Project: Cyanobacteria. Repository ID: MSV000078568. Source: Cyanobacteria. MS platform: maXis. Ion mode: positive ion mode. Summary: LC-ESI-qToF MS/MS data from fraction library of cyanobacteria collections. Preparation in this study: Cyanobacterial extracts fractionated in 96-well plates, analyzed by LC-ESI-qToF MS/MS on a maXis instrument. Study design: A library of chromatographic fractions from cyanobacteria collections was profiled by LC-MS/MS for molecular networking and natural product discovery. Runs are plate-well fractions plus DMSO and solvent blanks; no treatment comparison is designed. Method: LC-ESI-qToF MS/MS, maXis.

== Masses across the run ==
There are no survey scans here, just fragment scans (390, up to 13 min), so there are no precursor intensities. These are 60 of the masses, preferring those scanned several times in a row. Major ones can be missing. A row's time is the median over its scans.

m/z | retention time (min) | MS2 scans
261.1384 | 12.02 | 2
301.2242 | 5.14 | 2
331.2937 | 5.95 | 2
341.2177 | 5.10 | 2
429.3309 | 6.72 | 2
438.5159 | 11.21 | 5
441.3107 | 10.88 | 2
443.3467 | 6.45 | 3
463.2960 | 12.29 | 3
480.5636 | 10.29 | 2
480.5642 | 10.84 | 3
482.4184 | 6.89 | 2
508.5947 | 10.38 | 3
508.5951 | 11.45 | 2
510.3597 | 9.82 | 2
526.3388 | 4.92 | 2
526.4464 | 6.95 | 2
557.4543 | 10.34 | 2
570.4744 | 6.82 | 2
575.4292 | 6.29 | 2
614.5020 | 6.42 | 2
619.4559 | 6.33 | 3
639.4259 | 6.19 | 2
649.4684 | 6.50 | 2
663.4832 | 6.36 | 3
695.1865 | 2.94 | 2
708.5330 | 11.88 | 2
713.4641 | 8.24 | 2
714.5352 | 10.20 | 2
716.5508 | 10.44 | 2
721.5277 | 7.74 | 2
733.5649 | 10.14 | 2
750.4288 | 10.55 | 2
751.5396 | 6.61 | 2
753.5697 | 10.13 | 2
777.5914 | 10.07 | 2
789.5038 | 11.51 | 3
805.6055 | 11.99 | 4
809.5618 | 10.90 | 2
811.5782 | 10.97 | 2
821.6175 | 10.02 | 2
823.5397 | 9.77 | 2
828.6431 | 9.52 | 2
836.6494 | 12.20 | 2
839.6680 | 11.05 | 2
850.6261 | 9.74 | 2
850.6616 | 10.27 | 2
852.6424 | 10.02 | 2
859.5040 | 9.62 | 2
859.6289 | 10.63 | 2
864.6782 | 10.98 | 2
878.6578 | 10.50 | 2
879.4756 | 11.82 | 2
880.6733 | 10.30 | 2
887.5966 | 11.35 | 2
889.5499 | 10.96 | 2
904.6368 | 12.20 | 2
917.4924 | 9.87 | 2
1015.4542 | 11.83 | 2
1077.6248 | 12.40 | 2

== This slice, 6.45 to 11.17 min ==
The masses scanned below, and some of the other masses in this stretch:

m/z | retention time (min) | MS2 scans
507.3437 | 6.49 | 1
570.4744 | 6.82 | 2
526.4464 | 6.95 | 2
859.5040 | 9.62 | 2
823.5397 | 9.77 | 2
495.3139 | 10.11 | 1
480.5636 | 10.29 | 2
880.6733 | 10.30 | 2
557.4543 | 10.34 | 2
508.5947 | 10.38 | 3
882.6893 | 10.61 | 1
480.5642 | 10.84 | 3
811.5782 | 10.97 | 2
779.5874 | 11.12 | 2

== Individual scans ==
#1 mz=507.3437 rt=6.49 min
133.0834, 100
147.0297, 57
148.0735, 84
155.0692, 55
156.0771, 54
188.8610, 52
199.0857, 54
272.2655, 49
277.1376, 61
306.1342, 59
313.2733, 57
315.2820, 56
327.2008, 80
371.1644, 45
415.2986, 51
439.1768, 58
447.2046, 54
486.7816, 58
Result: Ion formula probably C26H52O7P+. This ion alone may not settle the call.

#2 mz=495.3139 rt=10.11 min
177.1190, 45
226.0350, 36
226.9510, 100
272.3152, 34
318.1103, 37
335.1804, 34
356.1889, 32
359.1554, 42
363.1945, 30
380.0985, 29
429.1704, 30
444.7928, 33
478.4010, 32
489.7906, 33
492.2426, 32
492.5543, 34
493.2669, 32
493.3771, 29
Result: Ion formula probably C29H44NaO5+. This ion alone may not settle the call.

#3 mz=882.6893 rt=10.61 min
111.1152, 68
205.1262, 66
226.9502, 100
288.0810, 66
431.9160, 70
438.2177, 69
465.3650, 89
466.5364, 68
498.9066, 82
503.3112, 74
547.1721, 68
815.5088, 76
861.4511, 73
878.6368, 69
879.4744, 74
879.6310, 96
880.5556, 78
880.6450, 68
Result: Ion formula probably C54H92NO8+. This ion alone may not settle the call.

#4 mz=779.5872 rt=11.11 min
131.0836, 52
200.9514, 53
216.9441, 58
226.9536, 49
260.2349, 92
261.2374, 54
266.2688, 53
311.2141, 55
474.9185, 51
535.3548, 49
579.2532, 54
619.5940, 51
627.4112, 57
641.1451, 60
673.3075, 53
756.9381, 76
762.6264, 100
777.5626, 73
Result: Ion formula probably C42H83O12+. This ion alone may not settle the call.

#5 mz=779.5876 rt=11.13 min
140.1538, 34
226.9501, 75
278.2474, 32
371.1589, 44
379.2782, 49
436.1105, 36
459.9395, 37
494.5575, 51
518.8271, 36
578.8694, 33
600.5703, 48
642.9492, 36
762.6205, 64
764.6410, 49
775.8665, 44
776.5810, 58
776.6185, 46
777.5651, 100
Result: Ion formula probably C42H83O12+. This ion alone may not settle the call.

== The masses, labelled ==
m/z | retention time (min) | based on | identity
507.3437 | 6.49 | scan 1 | tentatively C26H52O7P+
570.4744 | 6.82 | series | likely an ethoxylated polymer, one of a series 44.026 Da apart in neutral mass
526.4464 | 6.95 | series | likely an ethoxylated polymer, one of a series 44.026 Da apart in neutral mass
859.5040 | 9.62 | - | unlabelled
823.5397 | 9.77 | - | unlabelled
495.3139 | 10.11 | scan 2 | tentatively C29H44NaO5+
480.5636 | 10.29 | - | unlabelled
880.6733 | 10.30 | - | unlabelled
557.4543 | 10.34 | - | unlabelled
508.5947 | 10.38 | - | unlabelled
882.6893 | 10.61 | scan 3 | tentatively C54H92NO8+
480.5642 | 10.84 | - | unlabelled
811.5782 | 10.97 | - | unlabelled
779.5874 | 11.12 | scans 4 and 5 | tentatively C42H83O12+